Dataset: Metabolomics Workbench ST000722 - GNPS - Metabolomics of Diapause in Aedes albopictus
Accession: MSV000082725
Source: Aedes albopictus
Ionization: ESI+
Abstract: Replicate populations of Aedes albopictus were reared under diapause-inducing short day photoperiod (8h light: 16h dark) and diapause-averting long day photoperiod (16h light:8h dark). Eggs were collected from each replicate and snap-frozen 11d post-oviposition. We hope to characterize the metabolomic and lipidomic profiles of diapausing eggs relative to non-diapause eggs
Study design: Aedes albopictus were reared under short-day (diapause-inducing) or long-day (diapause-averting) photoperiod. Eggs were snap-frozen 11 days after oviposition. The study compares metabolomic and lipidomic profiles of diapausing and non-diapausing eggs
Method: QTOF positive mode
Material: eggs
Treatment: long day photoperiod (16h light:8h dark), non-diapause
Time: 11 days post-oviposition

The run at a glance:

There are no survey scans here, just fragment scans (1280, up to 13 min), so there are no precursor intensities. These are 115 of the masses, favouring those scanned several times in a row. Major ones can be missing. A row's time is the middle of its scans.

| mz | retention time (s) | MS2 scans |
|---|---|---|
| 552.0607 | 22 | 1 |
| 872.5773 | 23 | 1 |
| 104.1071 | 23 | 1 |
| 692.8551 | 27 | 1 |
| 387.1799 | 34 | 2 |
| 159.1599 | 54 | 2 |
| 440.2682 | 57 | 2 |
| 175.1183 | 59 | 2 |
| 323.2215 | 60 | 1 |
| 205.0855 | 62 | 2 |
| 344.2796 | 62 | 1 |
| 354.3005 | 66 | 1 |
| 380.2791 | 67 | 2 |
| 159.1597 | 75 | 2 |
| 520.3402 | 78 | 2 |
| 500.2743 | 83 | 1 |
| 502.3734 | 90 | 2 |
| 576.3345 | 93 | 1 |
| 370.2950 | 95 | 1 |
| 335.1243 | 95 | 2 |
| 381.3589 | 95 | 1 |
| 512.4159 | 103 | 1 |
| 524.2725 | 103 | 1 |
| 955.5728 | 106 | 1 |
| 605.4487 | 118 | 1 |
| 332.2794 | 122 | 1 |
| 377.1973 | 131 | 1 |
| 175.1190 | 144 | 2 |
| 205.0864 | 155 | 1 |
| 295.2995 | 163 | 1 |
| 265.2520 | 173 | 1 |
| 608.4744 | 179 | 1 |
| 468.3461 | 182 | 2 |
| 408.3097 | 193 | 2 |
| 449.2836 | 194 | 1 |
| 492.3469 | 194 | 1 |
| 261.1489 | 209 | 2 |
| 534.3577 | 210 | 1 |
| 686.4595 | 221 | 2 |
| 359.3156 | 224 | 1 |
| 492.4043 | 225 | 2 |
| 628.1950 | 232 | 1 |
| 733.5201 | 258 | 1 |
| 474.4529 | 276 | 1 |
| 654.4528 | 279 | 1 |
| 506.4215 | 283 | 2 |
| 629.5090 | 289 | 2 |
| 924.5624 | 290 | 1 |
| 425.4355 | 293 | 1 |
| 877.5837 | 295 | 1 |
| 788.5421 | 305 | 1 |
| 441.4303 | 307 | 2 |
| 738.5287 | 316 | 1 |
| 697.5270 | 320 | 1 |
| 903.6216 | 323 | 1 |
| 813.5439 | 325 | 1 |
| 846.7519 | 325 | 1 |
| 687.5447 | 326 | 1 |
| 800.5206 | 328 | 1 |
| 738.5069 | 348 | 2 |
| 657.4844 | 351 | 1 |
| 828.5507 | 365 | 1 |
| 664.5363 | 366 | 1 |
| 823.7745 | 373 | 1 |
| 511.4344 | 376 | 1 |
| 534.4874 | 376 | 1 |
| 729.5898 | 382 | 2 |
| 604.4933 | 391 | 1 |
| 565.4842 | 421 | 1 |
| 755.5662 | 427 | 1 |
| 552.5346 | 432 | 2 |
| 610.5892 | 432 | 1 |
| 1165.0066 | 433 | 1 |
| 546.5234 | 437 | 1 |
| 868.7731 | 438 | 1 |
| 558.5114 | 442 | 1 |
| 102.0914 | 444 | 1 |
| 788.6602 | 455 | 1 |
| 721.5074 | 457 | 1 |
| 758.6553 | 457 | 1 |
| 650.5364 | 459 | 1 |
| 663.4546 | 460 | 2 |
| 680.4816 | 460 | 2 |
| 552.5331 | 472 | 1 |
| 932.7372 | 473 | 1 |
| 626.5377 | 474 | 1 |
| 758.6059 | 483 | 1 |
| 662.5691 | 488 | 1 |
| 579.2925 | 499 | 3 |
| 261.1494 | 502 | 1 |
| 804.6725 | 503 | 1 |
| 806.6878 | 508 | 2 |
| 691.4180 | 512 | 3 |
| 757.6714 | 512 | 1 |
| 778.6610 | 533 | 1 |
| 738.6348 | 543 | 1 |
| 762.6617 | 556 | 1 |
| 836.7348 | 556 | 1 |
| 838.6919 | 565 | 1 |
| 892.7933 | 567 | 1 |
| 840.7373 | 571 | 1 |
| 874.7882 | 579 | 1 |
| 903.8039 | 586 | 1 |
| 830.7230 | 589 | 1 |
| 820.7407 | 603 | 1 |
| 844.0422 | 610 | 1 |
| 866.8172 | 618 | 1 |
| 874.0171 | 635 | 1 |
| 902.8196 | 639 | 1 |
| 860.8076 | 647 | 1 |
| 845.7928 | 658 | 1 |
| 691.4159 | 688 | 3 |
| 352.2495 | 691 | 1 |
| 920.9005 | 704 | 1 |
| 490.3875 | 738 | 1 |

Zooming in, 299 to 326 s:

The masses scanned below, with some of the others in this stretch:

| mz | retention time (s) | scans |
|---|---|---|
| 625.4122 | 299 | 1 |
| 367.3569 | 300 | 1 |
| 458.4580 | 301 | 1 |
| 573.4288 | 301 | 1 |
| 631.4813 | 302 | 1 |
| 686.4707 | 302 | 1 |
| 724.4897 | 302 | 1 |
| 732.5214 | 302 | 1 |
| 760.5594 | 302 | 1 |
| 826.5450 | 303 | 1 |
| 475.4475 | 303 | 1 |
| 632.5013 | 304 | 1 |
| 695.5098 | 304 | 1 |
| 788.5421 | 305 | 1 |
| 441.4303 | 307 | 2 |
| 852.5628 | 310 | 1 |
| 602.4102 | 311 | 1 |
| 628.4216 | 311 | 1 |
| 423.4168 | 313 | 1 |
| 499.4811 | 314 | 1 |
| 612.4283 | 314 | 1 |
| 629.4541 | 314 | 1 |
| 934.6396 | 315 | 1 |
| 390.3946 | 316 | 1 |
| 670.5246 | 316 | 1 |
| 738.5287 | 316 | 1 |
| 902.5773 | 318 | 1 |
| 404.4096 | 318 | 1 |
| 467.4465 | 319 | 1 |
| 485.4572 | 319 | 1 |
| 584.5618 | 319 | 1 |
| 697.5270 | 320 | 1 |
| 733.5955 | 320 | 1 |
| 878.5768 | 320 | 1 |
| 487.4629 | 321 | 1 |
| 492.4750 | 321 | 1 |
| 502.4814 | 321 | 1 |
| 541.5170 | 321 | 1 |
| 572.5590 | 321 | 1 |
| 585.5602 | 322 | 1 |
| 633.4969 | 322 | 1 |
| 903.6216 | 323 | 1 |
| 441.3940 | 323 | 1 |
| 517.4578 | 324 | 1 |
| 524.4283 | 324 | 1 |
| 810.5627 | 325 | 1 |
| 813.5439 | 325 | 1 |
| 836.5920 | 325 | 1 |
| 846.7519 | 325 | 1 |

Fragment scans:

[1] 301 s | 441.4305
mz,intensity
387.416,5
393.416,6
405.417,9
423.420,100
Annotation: Composition C28H57O3+; not identified further. Confidence 0.96.
Assigned peaks:
m/z 423.420 C28H55O2+

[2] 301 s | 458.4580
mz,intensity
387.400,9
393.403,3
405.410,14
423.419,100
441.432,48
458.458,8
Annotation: Composition C28H60NO3+; not identified further. Confidence 1.00.
Assigned peaks:
m/z 387.400 C28H51+
m/z 405.410 C28H53O+
m/z 423.419 C28H55O2+
m/z 441.432 C28H57O3+
m/z 458.458 precursor

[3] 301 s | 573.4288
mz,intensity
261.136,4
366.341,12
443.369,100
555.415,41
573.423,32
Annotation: C31H61N2O5S+; most likely C31H60N2O5S as [M+H]+. No structure assigned. Confidence 0.95.
Chance of each structure for C31H60N2O5S [M+H]+:
CCCCCCCCCCCCCCCCCCCC(=O)SCCNC(=O)CCNC(=O)C(O)C(C)(C)CO (in silico) 0.21
none of these 0.79
Assigned peaks:
m/z 555.415 C31H59N2O4S+
m/z 573.423 precursor

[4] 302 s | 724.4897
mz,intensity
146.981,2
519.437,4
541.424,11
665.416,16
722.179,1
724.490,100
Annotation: C38H72NNaO8P+; most likely C38H72NO8P as [M+Na]+. No structure assigned. Confidence 0.99.
Assigned peaks:
m/z 146.981 C2H5NaO4P+
m/z 665.416 C35H63NaO8P+
m/z 724.490 precursor

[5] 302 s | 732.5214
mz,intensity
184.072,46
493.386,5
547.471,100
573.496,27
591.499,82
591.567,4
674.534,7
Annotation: Mass differences fit C2H8NO4P to 591.499. Formula candidates: C39H75NO9P+ 0.13.

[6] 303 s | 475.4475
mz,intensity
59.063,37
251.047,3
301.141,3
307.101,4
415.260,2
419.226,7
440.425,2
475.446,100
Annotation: Composition C27H59N2O4+; not identified further. This ion alone may not settle the call.

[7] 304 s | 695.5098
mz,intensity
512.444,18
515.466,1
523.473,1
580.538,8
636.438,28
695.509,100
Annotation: Lipid SM 32:2;O2 (C37H73N2O6P, [M+Na]+); chains and positions are not fixed. Confidence 0.96.
Assigned peaks:
m/z 636.438 C34H64NNaO6P+
m/z 695.509 precursor

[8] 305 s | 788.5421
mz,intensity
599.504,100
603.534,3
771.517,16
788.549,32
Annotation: Best ion formula, uncertain: C42H79NO10P+.
Assigned peaks:
m/z 599.504 C39H67O4+
m/z 771.517 C42H76O10P+
m/z 788.549 precursor

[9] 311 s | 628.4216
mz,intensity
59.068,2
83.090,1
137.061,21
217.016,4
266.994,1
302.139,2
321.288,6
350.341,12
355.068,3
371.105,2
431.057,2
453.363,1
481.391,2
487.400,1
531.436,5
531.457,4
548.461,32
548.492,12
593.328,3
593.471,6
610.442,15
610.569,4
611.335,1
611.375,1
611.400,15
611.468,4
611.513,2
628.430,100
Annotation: Mass differences fit SO3 to 548.461. Low-mass fragments fit 137.061 C8H9O2+.

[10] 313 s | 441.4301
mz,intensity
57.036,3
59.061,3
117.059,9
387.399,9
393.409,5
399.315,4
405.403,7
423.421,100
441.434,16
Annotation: Best ion formula, uncertain: C28H57O3+. A better scan would help confirm this. Confidence 0.90.
Assigned peaks:
m/z 387.399 C28H51+
m/z 393.409 C27H53O+
m/z 423.421 C28H55O2+
m/z 441.434 precursor

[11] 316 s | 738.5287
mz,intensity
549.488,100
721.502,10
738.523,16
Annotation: C38H77NO10P+; most likely C38H73O10P as [M+NH4]+. No structure assigned. Confidence 0.94. Likely class: Glycerophospholipids.
Assigned peaks:
m/z 549.488 C35H65O4+
m/z 721.502 C38H74O10P+
m/z 738.523 precursor

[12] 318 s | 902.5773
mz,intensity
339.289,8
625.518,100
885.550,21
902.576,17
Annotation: C47H85NO13P+; most likely C47H81O13P as [M+NH4]+. No structure assigned. Confidence 1.00. Likely class: Glycerophospholipids.
Assigned peaks:
m/z 339.289 C21H39O3+
m/z 885.550 C47H82O13P+
m/z 902.576 precursor

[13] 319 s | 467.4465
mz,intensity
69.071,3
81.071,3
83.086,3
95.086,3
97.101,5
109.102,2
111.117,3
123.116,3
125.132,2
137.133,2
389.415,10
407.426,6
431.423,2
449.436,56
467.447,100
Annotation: Composition C30H59O3+; not identified further. Confidence 0.98. Likely class: Fatty Acyls.
Assigned peaks:
m/z 69.071 C5H9+
m/z 81.071 C6H9+
m/z 83.086 C6H11+
m/z 95.086 C7H11+
m/z 97.101 C7H13+
m/z 109.102 C8H13+
m/z 111.117 C8H15+
m/z 123.116 C9H15+
m/z 389.415 C28H53+
m/z 407.426 C28H55O+
m/z 431.423 C30H55O+
m/z 449.436 C30H57O2+
m/z 467.447 precursor

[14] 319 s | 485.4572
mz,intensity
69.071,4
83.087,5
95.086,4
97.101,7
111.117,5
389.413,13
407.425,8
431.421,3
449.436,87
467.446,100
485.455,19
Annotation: Composition C30H61O4+; not identified further. Confidence 0.99. Likely class: Fatty Acyls.
Assigned peaks:
m/z 83.087 C6H11+
m/z 95.086 C7H11+
m/z 97.101 C7H13+
m/z 111.117 C8H15+
m/z 389.413 C28H53+
m/z 407.425 C28H55O+
m/z 449.436 C30H57O2+
m/z 467.446 C30H59O3+
m/z 485.455 precursor

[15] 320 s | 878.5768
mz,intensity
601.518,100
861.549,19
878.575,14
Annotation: C45H85NO13P+; most likely C45H81O13P as [M+NH4]+. No structure assigned. Confidence 1.00. Likely class: Glycerophospholipids.
Assigned peaks:
m/z 601.518 C39H69O4+
m/z 861.549 C45H82O13P+
m/z 878.575 precursor

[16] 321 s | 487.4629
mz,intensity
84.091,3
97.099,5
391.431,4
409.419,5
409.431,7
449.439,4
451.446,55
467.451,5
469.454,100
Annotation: Best ion formula, uncertain: C30H61O4+. What was isolated is the M+2 isotope of that ion.

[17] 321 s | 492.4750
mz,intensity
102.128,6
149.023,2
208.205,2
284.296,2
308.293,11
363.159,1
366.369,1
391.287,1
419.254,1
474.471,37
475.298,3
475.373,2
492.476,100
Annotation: Best ion formula, uncertain: C32H62NO2+. Possibly formed in the source.

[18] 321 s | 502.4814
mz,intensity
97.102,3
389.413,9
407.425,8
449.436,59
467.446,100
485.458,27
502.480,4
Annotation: C30H64NO4+; most likely C30H60O4 as [M+NH4]+. No structure assigned. Confidence 0.99.
Assigned peaks:
m/z 389.413 C28H53+
m/z 407.425 C28H55O+
m/z 449.436 C30H57O2+
m/z 467.446 C30H59O3+
m/z 485.458 C30H61O4+
m/z 502.480 precursor

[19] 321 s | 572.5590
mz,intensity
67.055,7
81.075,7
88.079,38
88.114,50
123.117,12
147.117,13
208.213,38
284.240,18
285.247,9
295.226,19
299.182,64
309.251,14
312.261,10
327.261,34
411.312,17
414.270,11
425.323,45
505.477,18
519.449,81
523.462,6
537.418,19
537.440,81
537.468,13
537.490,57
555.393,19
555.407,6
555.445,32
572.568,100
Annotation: Low-mass fragments fit 147.117 C11H15+, 123.117 C9H15+, 67.055 C5H7+.

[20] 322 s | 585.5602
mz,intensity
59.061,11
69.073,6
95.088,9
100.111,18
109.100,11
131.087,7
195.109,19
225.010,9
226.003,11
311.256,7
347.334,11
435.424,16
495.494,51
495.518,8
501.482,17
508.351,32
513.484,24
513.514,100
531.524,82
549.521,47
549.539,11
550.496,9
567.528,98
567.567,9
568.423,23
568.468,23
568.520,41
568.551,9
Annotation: Mass differences fit 2 H2O to 549.539. Low-mass fragments fit 100.111 C6H14N+, 59.061 C2H7N2+.

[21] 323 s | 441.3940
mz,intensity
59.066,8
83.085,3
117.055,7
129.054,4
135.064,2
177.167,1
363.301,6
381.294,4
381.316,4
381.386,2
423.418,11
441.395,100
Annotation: Low-mass fragments fit 117.055 C5H9O3+, 83.085 C6H11+.

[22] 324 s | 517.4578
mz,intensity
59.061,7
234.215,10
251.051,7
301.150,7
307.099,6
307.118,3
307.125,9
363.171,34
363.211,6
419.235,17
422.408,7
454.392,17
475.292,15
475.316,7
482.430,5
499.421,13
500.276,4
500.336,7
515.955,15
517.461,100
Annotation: Best ion formula, uncertain: C29H61N2O5+. This ion alone may not settle the call.

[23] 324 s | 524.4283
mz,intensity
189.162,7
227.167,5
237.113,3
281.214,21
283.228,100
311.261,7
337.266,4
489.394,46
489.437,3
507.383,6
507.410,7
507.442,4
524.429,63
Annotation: Level 4: C31H58NO5+.
Assigned peaks:
m/z 281.214 C20H27N+•
m/z 283.228 C17H31O3+
m/z 489.394 C31H53O4+
m/z 524.429 precursor

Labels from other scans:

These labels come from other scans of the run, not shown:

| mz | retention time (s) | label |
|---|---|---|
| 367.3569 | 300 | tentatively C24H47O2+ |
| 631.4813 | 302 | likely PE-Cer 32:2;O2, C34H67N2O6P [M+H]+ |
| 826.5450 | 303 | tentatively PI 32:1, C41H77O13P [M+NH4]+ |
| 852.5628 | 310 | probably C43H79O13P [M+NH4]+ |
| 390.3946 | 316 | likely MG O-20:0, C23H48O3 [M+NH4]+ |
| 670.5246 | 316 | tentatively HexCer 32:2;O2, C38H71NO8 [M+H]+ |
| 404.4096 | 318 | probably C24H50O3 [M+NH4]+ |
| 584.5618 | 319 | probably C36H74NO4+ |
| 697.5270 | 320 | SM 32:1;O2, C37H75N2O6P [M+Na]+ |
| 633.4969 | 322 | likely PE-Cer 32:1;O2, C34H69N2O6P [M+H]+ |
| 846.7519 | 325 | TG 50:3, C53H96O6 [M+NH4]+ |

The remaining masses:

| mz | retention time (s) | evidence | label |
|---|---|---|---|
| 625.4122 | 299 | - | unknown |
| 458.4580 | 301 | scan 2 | C28H60NO3+ |
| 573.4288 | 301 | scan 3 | probably C31H60N2O5S [M+H]+ |
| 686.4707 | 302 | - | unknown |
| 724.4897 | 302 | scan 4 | probably C38H72NO8P [M+Na]+ |
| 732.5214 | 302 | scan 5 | unknown |
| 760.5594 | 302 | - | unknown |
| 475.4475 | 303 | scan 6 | probably C27H59N2O4+ |
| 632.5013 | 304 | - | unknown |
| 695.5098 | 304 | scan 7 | SM 32:2;O2, C37H73N2O6P [M+Na]+ |
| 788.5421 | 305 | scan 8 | tentatively C42H79NO10P+ |
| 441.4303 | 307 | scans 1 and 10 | C28H57O3+ |
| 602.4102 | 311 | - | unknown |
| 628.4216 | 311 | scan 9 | unknown |
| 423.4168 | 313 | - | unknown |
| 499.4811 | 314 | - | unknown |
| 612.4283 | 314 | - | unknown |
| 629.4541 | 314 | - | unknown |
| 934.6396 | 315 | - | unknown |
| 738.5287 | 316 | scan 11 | probably C38H73O10P [M+NH4]+ |
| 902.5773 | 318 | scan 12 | probably C47H81O13P [M+NH4]+ |
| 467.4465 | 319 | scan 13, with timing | probably [M+H-H2O]+ of the molecule that gives 502.4814 (C30H60O4) |
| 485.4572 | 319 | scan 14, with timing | probably [M+H]+ of the molecule that gives 502.4814 (C30H60O4) |
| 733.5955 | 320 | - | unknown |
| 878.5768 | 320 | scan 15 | probably C45H81O13P [M+NH4]+ |
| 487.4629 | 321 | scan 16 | perhaps an isotope peak of C30H61O4+ |
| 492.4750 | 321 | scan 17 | tentatively C32H62NO2+ |
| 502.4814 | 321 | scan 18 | probably C30H60O4 [M+NH4]+ |
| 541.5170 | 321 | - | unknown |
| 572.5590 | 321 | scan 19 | unknown |
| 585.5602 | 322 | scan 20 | unknown |
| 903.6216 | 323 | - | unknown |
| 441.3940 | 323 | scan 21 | unknown |
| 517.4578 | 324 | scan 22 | tentatively C29H61N2O5+ |
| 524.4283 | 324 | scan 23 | C31H58NO5+ |
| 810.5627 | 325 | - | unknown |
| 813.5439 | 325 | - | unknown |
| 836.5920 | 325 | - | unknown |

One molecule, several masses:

- At 321 s, 3 masses probably come from one molecule, C30H60O4: 502.4814 [M+NH4]+, 485.4572 [M+H]+ and 467.4465 [M+H-H2O]+.